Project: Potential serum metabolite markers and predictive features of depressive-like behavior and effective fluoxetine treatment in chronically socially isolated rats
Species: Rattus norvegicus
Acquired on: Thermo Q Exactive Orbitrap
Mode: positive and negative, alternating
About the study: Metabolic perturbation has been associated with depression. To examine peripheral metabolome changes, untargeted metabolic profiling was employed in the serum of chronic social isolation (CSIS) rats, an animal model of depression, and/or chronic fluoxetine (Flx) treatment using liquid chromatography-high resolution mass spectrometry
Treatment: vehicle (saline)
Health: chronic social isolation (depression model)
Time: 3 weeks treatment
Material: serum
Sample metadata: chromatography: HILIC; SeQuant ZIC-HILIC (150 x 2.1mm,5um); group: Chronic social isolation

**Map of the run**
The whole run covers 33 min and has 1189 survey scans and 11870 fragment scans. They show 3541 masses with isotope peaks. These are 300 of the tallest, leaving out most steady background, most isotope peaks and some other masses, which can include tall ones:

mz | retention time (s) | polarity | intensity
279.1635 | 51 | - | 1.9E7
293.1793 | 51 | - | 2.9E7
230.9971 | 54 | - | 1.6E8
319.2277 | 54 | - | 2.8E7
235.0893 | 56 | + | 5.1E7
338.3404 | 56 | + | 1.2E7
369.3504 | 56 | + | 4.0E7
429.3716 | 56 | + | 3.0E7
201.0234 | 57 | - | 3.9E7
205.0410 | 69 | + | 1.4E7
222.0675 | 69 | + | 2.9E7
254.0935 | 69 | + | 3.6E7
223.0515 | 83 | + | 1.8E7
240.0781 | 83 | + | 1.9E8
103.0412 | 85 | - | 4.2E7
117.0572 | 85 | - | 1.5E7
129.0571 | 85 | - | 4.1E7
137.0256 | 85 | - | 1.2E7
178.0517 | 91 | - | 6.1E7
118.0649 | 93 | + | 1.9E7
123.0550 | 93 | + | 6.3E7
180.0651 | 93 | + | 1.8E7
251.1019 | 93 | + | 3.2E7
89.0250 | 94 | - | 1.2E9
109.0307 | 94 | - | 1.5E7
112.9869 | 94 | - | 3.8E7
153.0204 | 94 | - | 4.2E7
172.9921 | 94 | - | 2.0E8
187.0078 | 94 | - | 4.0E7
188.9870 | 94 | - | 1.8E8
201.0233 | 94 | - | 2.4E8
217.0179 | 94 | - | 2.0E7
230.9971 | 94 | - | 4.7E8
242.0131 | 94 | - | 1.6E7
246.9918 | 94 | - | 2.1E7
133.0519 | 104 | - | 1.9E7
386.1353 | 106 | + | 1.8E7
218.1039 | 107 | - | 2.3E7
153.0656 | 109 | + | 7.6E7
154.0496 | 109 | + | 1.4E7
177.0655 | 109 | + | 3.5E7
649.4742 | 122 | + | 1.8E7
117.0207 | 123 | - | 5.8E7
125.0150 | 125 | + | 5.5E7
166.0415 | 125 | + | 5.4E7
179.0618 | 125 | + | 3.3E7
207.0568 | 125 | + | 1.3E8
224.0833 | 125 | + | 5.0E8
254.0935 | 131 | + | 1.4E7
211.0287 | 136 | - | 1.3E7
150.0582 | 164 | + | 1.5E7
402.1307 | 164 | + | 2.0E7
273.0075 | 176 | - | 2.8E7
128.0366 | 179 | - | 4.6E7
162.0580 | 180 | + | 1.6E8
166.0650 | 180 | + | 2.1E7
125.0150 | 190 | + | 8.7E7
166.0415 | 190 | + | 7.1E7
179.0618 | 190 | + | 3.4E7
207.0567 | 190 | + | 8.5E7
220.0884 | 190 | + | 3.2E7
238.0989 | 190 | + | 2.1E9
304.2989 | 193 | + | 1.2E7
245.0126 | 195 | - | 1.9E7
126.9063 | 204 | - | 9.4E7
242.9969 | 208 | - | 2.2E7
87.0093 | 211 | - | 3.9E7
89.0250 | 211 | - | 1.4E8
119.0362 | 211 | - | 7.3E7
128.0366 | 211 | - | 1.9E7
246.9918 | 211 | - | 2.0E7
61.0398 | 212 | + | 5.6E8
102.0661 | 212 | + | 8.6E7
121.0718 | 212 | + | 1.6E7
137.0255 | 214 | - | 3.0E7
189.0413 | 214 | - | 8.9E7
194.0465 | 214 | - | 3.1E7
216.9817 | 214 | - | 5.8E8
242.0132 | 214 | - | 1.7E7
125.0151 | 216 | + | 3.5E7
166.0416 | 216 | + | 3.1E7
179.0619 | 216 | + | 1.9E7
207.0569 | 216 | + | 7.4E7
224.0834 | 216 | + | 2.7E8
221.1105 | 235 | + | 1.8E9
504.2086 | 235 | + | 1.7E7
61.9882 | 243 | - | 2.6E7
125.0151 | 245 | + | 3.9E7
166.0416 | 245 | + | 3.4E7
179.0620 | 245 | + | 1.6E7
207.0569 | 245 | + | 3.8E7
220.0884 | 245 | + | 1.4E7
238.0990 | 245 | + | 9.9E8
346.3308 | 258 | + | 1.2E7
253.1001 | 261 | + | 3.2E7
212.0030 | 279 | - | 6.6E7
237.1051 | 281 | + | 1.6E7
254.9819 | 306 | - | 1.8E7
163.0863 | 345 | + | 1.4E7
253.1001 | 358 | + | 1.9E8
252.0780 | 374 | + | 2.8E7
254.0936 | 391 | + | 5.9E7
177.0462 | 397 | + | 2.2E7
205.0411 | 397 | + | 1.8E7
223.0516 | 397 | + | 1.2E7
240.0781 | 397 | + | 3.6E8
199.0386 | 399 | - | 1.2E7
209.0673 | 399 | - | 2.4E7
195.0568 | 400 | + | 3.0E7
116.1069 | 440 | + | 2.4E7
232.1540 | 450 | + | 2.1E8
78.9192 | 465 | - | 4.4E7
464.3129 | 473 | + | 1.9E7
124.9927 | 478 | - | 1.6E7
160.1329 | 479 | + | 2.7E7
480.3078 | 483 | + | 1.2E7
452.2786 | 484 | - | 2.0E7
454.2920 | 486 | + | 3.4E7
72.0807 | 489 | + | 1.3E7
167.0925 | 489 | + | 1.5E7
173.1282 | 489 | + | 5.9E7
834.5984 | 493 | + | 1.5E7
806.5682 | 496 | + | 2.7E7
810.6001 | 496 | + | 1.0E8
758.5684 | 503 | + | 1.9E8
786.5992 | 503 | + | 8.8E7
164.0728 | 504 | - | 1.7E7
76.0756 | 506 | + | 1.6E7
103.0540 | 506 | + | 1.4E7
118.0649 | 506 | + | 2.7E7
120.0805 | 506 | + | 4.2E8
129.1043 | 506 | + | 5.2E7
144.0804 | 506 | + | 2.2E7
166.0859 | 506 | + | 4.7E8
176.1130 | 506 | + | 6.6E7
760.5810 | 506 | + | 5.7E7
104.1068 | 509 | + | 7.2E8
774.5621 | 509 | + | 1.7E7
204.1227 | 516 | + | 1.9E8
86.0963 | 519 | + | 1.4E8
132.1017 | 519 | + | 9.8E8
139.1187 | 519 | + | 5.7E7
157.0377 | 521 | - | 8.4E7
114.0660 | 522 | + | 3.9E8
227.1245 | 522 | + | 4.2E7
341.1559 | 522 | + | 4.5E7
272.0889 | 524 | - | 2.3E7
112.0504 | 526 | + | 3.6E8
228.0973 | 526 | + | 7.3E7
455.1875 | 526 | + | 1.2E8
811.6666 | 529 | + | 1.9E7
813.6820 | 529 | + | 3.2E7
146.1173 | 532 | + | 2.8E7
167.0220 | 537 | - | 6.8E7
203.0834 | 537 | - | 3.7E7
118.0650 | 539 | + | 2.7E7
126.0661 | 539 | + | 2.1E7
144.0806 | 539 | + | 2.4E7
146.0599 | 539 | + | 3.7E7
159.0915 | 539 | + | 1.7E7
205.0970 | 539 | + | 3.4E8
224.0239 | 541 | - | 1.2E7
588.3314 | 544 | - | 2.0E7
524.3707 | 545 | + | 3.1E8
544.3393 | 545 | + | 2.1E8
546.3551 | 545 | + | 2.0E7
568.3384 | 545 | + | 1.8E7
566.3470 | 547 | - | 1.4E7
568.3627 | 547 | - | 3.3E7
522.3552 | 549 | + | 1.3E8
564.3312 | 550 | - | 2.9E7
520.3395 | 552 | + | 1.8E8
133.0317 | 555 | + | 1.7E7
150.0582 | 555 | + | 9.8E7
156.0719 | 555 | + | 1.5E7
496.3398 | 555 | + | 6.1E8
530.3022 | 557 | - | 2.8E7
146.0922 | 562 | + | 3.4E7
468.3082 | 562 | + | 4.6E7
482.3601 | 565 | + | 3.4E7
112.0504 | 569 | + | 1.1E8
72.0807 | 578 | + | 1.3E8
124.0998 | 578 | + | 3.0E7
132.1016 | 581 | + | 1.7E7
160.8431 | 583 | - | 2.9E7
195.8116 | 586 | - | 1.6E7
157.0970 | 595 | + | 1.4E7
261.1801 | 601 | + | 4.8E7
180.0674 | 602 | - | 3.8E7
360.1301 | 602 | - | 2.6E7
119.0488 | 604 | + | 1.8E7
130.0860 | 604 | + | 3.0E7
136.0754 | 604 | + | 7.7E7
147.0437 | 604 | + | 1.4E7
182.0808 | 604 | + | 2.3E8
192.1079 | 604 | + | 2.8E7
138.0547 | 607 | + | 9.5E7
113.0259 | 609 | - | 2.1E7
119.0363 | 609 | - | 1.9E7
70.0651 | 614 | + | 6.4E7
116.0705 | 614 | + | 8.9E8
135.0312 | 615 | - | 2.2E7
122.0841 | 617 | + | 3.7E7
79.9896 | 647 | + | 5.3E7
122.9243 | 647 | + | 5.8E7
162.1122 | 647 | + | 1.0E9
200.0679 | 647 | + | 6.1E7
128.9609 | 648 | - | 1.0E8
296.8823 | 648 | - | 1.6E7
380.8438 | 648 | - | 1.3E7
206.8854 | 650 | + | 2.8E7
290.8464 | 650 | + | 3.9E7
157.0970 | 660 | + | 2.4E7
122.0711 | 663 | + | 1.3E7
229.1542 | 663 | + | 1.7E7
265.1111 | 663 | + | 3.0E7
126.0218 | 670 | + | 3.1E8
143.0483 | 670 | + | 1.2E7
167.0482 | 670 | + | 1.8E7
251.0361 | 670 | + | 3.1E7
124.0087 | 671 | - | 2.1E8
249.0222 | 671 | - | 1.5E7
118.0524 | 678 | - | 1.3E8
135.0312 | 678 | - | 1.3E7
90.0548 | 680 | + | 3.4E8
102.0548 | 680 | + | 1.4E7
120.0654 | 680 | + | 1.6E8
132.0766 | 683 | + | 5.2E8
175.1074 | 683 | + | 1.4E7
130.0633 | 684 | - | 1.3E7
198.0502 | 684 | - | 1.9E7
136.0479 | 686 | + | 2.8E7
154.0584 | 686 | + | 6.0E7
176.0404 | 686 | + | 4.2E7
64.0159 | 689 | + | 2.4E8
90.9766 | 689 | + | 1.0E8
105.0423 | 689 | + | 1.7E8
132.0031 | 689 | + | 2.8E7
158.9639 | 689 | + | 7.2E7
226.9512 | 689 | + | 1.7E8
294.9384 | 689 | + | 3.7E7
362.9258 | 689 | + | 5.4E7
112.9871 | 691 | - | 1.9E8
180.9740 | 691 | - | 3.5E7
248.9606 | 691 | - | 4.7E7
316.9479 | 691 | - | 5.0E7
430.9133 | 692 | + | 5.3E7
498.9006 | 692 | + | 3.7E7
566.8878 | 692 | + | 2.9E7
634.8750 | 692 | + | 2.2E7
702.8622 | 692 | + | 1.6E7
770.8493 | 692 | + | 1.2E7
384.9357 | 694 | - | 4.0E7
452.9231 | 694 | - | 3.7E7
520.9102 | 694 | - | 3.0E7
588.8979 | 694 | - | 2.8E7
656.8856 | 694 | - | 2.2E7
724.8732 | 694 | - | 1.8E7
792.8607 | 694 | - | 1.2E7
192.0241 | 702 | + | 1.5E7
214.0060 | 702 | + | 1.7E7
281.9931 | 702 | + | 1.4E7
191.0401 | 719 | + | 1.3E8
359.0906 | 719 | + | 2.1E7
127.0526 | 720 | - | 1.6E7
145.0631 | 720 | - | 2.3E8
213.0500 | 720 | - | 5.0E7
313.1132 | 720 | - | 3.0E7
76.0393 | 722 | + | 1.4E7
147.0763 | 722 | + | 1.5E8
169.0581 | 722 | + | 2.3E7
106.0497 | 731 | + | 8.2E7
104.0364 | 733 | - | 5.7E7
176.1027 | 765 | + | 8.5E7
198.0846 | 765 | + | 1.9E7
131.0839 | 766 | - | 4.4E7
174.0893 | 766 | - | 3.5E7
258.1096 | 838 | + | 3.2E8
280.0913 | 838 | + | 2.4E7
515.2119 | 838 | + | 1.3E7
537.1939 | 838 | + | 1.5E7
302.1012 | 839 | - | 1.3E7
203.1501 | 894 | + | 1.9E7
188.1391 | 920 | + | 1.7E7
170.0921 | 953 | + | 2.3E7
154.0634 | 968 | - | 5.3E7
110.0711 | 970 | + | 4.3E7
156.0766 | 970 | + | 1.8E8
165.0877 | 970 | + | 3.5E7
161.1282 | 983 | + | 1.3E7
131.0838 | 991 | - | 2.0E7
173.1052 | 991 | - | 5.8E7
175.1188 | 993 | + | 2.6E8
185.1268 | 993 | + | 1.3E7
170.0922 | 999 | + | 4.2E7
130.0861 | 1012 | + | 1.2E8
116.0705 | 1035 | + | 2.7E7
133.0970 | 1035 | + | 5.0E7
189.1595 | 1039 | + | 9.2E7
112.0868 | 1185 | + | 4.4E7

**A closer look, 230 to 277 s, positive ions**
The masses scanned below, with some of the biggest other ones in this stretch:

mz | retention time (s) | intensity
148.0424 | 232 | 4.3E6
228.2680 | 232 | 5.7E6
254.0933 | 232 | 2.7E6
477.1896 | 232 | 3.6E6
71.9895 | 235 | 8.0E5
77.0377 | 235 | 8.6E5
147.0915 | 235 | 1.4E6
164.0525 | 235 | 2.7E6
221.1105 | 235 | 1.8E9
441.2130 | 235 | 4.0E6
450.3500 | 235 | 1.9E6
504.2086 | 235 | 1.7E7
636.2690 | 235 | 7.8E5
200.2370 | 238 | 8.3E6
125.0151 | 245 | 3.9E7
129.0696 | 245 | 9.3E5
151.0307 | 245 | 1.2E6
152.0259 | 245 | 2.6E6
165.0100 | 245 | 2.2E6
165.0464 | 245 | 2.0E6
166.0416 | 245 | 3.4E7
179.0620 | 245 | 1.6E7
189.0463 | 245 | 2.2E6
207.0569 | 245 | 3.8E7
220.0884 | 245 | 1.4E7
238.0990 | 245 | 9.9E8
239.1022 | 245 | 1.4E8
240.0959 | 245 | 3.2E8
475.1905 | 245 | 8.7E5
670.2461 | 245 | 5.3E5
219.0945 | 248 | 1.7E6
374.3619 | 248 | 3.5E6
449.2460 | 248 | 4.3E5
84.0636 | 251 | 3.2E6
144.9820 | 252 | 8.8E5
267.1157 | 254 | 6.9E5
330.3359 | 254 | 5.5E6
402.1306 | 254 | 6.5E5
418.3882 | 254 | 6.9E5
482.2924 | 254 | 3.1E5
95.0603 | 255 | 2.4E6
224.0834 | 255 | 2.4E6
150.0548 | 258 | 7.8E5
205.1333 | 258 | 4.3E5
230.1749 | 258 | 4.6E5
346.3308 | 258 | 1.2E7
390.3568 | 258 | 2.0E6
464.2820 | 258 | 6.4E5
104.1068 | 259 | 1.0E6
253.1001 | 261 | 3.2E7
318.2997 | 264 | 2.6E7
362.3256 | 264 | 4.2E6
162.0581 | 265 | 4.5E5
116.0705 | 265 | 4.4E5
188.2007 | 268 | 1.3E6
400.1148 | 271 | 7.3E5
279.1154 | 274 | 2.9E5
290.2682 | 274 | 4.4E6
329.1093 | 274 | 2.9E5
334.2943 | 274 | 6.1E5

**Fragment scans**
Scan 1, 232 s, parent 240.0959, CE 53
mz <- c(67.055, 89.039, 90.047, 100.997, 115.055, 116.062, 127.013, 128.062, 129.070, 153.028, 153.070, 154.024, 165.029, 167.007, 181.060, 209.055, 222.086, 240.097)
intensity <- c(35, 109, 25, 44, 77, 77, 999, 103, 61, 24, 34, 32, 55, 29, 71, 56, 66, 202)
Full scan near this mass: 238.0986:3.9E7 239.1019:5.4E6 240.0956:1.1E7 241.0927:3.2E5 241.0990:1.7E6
Ion formula C13H17ClNO+; adduct and structure open. What was isolated is the M+2 isotope of that ion.

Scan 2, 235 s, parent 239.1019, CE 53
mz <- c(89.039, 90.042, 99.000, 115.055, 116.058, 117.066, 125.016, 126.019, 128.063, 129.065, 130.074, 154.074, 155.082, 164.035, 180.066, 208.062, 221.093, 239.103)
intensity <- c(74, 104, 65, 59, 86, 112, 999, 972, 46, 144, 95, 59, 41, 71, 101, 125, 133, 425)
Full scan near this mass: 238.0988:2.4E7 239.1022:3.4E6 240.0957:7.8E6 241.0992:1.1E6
Ion formula C13H17ClNO+; adduct and structure open. What was isolated is the M+1 isotope of that ion.

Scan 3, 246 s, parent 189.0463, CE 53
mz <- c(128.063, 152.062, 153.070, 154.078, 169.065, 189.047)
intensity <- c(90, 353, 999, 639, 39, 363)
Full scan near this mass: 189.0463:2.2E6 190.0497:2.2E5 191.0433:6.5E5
Ion formula C12H10Cl+; adduct and structure open.
Peaks: m/z 189.047 C12H10Cl+ (precursor) | m/z 154.078 C12H10+• | m/z 153.070 C12H9+

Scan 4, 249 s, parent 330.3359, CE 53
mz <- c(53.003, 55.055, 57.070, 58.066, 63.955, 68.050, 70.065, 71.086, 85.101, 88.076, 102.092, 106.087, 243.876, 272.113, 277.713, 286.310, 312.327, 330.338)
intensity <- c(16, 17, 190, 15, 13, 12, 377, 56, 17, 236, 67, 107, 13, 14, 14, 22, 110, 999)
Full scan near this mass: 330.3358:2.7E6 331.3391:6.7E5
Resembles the [M+H]+ spectrum of Lauryldiethanolamine (CCCCCCCCCCCCN(CCO)CCO, m/z 274.2741); the precursor differs by +C4H8. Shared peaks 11, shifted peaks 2. That gives C20H43NO2 ([M+H]+). Reads as C4H8 more (longer chain).
Peaks: m/z 330.338 C20H44NO2+ (precursor) | m/z 312.327 C20H42NO+ | m/z 106.087 C4H12NO2+ | m/z 102.092 C5H12NO+ | m/z 88.076 C4H10NO+ | m/z 85.101 C6H13+ | m/z 71.086 C5H11+ | m/z 70.065 C4H8N+ | m/z 68.050 C4H6N+ | m/z 58.066 C3H8N+ | m/z 57.070 C4H9+ | m/z 55.055 C4H7+

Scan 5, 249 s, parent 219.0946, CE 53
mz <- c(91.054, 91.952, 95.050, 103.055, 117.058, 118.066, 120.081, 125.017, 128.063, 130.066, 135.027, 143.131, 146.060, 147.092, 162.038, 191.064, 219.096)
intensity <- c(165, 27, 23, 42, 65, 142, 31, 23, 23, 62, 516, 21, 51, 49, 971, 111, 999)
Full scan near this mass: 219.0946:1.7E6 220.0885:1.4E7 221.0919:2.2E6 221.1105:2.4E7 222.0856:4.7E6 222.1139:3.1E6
Ion C12H15N2S+, likely [M+H]+ of C12H14N2S; structure open.
Peaks: m/z 219.096 C12H15N2S+ (precursor) | m/z 191.064 C10H11N2S+ | m/z 162.038 C9H8NS+ | m/z 147.092 C9H11N2+ | m/z 135.027 C8H7S+ | m/z 130.066 C9H8N+ | m/z 118.066 C8H8N+ | m/z 103.055 C8H7+ | m/z 91.054 C7H7+

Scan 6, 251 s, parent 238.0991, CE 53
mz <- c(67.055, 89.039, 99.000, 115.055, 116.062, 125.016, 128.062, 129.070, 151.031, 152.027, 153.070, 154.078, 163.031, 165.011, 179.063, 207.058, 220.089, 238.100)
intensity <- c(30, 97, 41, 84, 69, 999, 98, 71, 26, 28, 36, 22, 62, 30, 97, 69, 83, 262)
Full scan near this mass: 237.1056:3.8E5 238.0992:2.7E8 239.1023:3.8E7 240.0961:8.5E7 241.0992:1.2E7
[M+H]+, C13H16ClNO, CNC1(c2ccccc2Cl)CCCCC1=O, Ketamine [level 2].
Peaks: m/z 238.100 C13H17ClNO+ (precursor) | m/z 165.011 C9H6ClO+ | m/z 163.031 C10H8Cl+ | m/z 152.027 C8H7ClN+ | m/z 151.031 C9H8Cl+ | m/z 129.070 C10H9+ | m/z 125.016 C7H6Cl+ chlorobenzyl | m/z 115.055 C9H7+ | m/z 99.000 C5H4Cl+ | m/z 89.039 C7H5+ | m/z 67.055 C5H7+

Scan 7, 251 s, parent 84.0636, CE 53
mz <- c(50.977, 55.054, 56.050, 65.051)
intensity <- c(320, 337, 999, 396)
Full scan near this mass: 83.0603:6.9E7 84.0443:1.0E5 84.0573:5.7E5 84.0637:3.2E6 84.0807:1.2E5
Ion formula C4H7N2+; adduct and structure open. What was isolated is the M+1 isotope of that ion.

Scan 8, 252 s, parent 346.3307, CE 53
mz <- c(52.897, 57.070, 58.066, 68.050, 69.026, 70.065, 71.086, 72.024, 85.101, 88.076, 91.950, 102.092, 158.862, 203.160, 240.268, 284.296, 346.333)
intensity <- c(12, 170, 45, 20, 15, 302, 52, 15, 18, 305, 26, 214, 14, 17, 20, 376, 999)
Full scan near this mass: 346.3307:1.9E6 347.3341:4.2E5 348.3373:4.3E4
Ion formula C20H44NO3+; adduct and structure open.
Peaks: m/z 346.333 C20H44NO3+ (precursor) | m/z 284.296 C18H38NO+ | m/z 102.092 C5H12NO+ | m/z 88.076 C4H10NO+ | m/z 85.101 C6H13+ | m/z 71.086 C5H11+ | m/z 70.065 C4H8N+ | m/z 68.050 C4H6N+ | m/z 58.066 C3H8N+ | m/z 57.070 C4H9+

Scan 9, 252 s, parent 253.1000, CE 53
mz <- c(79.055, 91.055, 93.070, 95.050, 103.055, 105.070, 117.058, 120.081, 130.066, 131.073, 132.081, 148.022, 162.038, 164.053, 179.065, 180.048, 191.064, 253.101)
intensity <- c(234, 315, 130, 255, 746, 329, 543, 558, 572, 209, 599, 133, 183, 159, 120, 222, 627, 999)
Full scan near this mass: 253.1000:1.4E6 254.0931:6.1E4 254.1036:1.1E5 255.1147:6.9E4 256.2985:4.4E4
Ion C12H17N2O2S+, likely [M+H]+ of C12H16N2O2S; structure open.
Peaks: m/z 253.101 C12H17N2O2S+ (precursor) | m/z 191.064 C10H11N2S+ | m/z 180.048 C9H10NOS+ | m/z 179.065 C9H11N2S+ | m/z 164.053 C9H10NS+ | m/z 162.038 C9H8NS+ | m/z 148.022 C8H6NS+ | m/z 132.081 C9H10N+ | m/z 131.073 C9H9N+• | m/z 130.066 C9H8N+ | m/z 120.081 C8H10N+ | m/z 117.058 C8H7N+• | m/z 105.070 C8H9+ | m/z 103.055 C8H7+ | m/z 95.050 C6H7O+ | m/z 93.070 C7H9+ | m/z 91.055 C7H7+ | m/z 79.055 C6H7+

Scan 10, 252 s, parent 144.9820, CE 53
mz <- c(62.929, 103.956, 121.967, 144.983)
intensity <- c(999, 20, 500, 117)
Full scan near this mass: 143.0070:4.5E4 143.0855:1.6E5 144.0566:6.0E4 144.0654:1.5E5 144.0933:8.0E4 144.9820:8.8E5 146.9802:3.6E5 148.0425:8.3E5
Reads as inorganic or metal-containing ion.

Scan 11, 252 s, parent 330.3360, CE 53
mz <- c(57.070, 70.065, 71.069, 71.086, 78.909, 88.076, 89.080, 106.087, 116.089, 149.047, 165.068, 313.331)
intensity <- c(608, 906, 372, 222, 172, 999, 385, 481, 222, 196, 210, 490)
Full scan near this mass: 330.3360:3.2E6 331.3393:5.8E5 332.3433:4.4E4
Ion formula C20H44NO2+; adduct and structure open.
Peaks: m/z 71.086 C5H11+ | m/z 57.070 C4H9+

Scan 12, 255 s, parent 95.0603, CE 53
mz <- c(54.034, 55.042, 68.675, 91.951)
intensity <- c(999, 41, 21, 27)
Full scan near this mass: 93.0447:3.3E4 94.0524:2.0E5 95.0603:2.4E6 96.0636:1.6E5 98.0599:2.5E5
Ion formula C5H7N2+; adduct and structure open.
Peaks: m/z 54.034 C3H4N+

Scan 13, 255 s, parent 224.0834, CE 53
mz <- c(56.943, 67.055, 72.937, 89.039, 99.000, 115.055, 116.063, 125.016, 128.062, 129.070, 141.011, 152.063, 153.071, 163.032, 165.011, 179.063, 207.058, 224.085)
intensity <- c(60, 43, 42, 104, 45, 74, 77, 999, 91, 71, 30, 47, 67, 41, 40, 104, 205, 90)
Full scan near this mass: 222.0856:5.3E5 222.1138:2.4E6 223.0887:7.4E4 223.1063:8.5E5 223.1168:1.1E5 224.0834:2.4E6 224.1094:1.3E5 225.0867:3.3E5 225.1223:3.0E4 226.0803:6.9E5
Level 3: C12H14ClNO | [M+H]+ | Norketamine or isomer | NC1(c2ccccc2Cl)CCCCC1=O.
Peaks: m/z 224.085 C12H15ClNO+ (precursor) | m/z 207.058 C12H12ClO+ | m/z 179.063 C11H12Cl+ | m/z 165.011 C9H6ClO+ | m/z 163.032 C10H8Cl+ | m/z 141.011 C7H6ClO+ | m/z 129.070 C10H9+ | m/z 125.016 C7H6Cl+ | m/z 115.055 C9H7+ | m/z 67.055 C5H7+

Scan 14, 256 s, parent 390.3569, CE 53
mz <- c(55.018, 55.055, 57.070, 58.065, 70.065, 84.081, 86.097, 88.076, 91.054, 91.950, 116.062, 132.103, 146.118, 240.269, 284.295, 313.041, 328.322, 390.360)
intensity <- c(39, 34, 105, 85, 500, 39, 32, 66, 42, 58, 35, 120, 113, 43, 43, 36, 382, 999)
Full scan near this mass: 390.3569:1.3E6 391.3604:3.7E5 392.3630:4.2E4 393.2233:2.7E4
Ion formula C22H48NO4+; adduct and structure open.
Peaks: m/z 390.360 C22H48NO4+ (precursor) | m/z 328.322 C20H42NO2+ | m/z 284.295 C18H38NO+ | m/z 240.269 C16H34N+ | m/z 146.118 C7H16NO2+ | m/z 132.103 C6H14NO2+ | m/z 91.054 C7H7+ | m/z 88.076 C4H10NO+ | m/z 86.097 C5H12N+ | m/z 84.081 C5H10N+ | m/z 70.065 C4H8N+ | m/z 58.065 C3H8N+ | m/z 57.070 C4H9+ | m/z 55.055 C4H7+ | m/z 55.018 C3H3O+

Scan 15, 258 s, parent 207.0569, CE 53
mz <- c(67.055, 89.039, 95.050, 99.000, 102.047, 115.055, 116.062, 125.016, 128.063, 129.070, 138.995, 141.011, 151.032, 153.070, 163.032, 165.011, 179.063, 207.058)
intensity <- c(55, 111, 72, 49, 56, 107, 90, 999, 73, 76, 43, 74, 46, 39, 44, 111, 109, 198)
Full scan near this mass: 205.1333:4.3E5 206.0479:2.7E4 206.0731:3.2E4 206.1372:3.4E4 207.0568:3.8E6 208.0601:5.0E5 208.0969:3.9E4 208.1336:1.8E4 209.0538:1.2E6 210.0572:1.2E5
Ion formula C12H12ClO+; adduct and structure open.
Peaks: m/z 207.058 C12H12ClO+ (precursor) | m/z 179.063 C11H12Cl+ | m/z 165.011 C9H6ClO+ | m/z 163.032 C10H8Cl+ | m/z 151.032 C9H8Cl+ | m/z 141.011 C7H6ClO+ | m/z 138.995 C7H4ClO+ | m/z 129.070 C10H9+ | m/z 125.016 C7H6Cl+ | m/z 115.055 C9H7+ | m/z 99.000 C5H4Cl+ | m/z 95.050 C6H7O+ | m/z 89.039 C7H5+ | m/z 67.055 C5H7+

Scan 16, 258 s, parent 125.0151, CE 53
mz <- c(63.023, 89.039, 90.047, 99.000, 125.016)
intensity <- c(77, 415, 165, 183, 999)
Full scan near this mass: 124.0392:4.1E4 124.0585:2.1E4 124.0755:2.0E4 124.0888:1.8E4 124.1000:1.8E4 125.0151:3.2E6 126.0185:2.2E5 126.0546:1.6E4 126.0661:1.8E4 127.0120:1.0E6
Comes out with scan 6, which has this ion among its fragments, so it may be a piece broken off in the ion source. From this scan alone: Ion formula C7H6Cl+; adduct and structure open.
Peaks: m/z 125.016 C7H6Cl+ (precursor) | m/z 99.000 C5H4Cl+ | m/z 90.047 C7H6+• | m/z 89.039 C7H5+ | m/z 63.023 C5H3+

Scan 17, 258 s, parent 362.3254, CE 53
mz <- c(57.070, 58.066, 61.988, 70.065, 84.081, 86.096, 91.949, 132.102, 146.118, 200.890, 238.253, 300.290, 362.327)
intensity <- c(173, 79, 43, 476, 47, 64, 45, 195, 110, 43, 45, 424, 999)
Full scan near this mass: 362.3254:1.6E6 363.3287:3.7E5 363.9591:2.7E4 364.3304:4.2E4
Ion formula C20H44NO4+; adduct and structure open. Likely class: Organonitrogen compounds.
Peaks: m/z 362.327 C20H44NO4+ (precursor) | m/z 300.290 C18H38NO2+ | m/z 146.118 C7H16NO2+ | m/z 132.102 C6H14NO2+ | m/z 86.096 C5H12N+ | m/z 84.081 C5H10N+ | m/z 70.065 C4H8N+ | m/z 58.066 C3H8N+ | m/z 57.070 C4H9+

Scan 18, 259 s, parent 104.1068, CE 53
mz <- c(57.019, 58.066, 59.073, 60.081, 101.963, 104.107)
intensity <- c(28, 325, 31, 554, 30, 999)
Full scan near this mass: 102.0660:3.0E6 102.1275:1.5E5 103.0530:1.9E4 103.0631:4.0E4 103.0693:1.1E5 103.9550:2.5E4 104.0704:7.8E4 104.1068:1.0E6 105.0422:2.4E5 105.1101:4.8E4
Tentatively Choline, C[N+](C)(C)CCO or a related isomer (C5H14NO, [M]+).
Structure candidates for C5H14NO [M]+, most likely first: Choline, C[N+](C)(C)CCO (47%) | none of these (53%)
Peaks: m/z 104.107 C5H14NO+ (precursor) | m/z 60.081 C3H10N+ | m/z 58.066 C3H8N+

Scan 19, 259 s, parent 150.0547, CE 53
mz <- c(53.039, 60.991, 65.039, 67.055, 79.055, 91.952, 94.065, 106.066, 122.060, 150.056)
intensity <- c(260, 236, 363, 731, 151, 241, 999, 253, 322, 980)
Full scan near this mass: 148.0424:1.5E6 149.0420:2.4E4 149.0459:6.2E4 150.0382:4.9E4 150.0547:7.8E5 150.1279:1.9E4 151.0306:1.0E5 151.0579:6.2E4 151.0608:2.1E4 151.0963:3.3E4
Ion formula C8H8NO2+; adduct and structure open.
Peaks: m/z 150.056 C8H8NO2+ (precursor) | m/z 122.060 C7H8NO+ | m/z 106.066 C7H8N+ | m/z 94.065 C6H8N+ | m/z 79.055 C6H7+ | m/z 67.055 C5H7+ | m/z 65.039 C5H5+ | m/z 53.039 C4H5+

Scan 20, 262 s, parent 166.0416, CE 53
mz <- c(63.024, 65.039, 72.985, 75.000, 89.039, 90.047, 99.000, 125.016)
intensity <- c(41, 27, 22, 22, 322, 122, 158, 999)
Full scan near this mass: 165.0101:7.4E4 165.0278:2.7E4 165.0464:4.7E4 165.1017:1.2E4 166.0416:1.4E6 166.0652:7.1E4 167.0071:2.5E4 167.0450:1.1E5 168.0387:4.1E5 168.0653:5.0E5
Ion formula C9H9ClN+; adduct and structure open.
Peaks: m/z 125.016 C7H6Cl+ | m/z 99.000 C5H4Cl+ | m/z 90.047 C7H6+• | m/z 89.039 C7H5+ | m/z 63.024 C5H3+

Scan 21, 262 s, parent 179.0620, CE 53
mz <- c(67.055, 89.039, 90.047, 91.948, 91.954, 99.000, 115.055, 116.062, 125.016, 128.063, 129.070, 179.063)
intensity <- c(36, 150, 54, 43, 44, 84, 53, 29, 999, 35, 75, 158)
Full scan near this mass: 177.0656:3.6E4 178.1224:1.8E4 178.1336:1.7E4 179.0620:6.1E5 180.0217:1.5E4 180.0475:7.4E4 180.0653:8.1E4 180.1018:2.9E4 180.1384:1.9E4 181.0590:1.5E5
Elutes with scan 15, which has this ion among its fragments, so it may be a piece formed before the scan. Without that clue: Ion formula C11H12Cl+; adduct and structure open.
Peaks: m/z 179.063 C11H12Cl+ (precursor) | m/z 129.070 C10H9+ | m/z 125.016 C7H6Cl+ | m/z 115.055 C9H7+ | m/z 99.000 C5H4Cl+ | m/z 89.039 C7H5+

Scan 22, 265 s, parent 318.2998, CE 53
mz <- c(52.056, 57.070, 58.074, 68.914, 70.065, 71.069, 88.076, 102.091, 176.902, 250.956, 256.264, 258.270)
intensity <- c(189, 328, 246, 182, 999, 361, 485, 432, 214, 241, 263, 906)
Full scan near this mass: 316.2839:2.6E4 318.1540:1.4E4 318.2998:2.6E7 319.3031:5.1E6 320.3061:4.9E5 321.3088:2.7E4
Ion formula C18H40NO3+; adduct and structure open.
Peaks: m/z 256.264 C16H34NO+ | m/z 57.070 C4H9+

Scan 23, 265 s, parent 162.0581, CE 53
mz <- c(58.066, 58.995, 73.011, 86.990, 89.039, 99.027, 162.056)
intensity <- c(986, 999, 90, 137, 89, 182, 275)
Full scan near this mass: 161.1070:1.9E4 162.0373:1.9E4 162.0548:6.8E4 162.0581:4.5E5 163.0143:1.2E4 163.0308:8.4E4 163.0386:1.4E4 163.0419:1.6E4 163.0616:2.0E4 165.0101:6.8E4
Ion formula C6H12NO2S+; adduct and structure open.
Peaks: m/z 99.027 C5H7S+ | m/z 86.990 C3H3OS+ | m/z 73.011 C3H5S+ | m/z 58.995 C2H3S+ | m/z 58.066 C3H8N+

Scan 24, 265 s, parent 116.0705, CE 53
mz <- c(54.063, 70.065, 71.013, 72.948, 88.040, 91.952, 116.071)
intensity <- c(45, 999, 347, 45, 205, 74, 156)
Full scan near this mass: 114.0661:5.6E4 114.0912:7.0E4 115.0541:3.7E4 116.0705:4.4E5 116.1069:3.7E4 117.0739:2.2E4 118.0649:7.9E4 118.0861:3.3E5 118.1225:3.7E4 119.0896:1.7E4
Ion C5H10NO2+, likely [M+H]+ of C5H9NO2; structure open.
Structure candidates for C5H9NO2 [M+H]+, most likely first: Proline, O=C(O)C1CCCN1 (41%) | none of these (59%)
Peaks: m/z 116.071 C5H10NO2+ (precursor) | m/z 88.040 C3H6NO2+ | m/z 71.013 C3H3O2+ | m/z 70.065 C4H8N+

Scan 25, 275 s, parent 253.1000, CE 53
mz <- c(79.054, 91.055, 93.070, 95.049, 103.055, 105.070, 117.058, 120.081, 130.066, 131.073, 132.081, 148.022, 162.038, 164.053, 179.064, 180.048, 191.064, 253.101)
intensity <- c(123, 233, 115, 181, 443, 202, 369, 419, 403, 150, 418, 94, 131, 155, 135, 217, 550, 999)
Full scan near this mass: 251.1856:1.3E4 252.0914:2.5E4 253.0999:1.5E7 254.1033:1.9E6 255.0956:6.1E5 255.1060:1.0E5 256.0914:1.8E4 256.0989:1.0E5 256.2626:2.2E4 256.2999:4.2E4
Ion C12H17N2O2S+, likely [M+H]+ of C12H16N2O2S; structure open.
Peaks: m/z 253.101 C12H17N2O2S+ (precursor) | m/z 191.064 C10H11N2S+ | m/z 180.048 C9H10NOS+ | m/z 179.064 C9H11N2S+ | m/z 164.053 C9H10NS+ | m/z 162.038 C9H8NS+ | m/z 148.022 C8H6NS+ | m/z 132.081 C9H10N+ | m/z 131.073 C9H9N+• | m/z 130.066 C9H8N+ | m/z 120.081 C8H10N+ | m/z 117.058 C8H7N+• | m/z 105.070 C8H9+ | m/z 103.055 C8H7+ | m/z 95.049 C6H7O+ | m/z 93.070 C7H9+ | m/z 91.055 C7H7+ | m/z 79.054 C6H7+

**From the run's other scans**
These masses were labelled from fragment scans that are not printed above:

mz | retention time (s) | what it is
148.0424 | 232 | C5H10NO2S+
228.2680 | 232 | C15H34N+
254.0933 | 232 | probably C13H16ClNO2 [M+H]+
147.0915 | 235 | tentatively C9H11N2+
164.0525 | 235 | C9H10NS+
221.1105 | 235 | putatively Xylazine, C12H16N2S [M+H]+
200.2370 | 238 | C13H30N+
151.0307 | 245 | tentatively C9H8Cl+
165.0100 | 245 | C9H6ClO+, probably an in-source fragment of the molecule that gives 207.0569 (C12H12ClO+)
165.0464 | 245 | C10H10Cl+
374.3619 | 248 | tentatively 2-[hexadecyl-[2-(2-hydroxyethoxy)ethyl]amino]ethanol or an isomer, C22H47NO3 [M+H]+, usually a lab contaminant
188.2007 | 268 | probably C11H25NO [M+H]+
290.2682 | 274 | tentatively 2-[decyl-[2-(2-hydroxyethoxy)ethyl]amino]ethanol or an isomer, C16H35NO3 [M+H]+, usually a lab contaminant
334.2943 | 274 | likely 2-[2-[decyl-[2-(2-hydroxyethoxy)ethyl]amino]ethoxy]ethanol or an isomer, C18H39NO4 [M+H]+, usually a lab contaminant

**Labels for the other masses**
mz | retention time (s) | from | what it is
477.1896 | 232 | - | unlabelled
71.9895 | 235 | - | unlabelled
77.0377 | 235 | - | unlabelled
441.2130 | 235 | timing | probably [2M+H]+ of the molecule that gives 221.1105 (putatively Xylazine)
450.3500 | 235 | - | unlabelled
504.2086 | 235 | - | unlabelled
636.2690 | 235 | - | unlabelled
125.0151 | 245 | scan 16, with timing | C7H6Cl+, probably an in-source fragment of the molecule that gives 238.0990 (putatively Ketamine)
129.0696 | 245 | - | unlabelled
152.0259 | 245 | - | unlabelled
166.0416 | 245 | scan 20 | C9H9ClN+
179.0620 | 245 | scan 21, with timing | C11H12Cl+, probably an in-source fragment of the molecule that gives 207.0569 (C12H12ClO+)
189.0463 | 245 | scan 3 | C12H10Cl+
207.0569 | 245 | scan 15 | C12H12ClO+
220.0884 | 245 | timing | probably [M+H-H2O]+ of the molecule that gives 238.0990 (putatively Ketamine)
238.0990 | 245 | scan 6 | putatively Ketamine, C13H16ClNO [M+H]+
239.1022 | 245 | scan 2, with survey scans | probably an isotope peak of 238.0990
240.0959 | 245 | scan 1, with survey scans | probably an isotope peak of 238.0990
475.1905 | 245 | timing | probably [2M+H]+ of the molecule that gives 238.0990 (putatively Ketamine)
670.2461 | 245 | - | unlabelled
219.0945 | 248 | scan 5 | probably C12H14N2S [M+H]+
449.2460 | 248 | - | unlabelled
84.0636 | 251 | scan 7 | perhaps an isotope peak of C4H7N2+
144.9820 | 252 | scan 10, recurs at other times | probably an inorganic or metal-containing ion (perhaps background, or a peak's tail)
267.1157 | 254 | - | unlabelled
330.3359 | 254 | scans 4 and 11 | probably C20H43NO2 [M+H]+
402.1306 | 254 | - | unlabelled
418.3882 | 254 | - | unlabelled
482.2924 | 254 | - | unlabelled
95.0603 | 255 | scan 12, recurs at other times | C5H7N2+ (perhaps background, or a peak's tail)
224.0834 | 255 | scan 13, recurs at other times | tentatively Norketamine or an isomer, C12H14ClNO [M+H]+ (perhaps background, or a peak's tail)
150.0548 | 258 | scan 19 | C8H8NO2+
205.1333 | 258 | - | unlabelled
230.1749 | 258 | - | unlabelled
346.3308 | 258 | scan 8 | C20H44NO3+
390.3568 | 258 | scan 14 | C22H48NO4+
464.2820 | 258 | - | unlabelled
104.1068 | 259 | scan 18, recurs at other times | tentatively Choline or an isomer, C5H14NO [M]+ (perhaps background, or a peak's tail)
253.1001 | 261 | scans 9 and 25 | probably C12H16N2O2S [M+H]+
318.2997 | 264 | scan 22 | C18H40NO3+
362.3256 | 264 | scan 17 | C20H44NO4+
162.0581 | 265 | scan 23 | C6H12NO2S+
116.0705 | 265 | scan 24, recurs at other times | probably C5H9NO2 [M+H]+ (perhaps background, or a peak's tail)
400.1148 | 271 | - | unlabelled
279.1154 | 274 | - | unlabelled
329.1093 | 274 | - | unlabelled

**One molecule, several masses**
- At 235 s, 2 masses probably come from one molecule, putatively Xylazine (C12H16N2S): 221.1105 [M+H]+ and 441.2130 [2M+H]+.
- At 245 s, 4 masses probably come from one molecule, putatively Ketamine (C13H16ClNO): 238.0990 [M+H]+, 220.0884 [M+H-H2O]+, 475.1905 [2M+H]+ and 125.0151 fragment.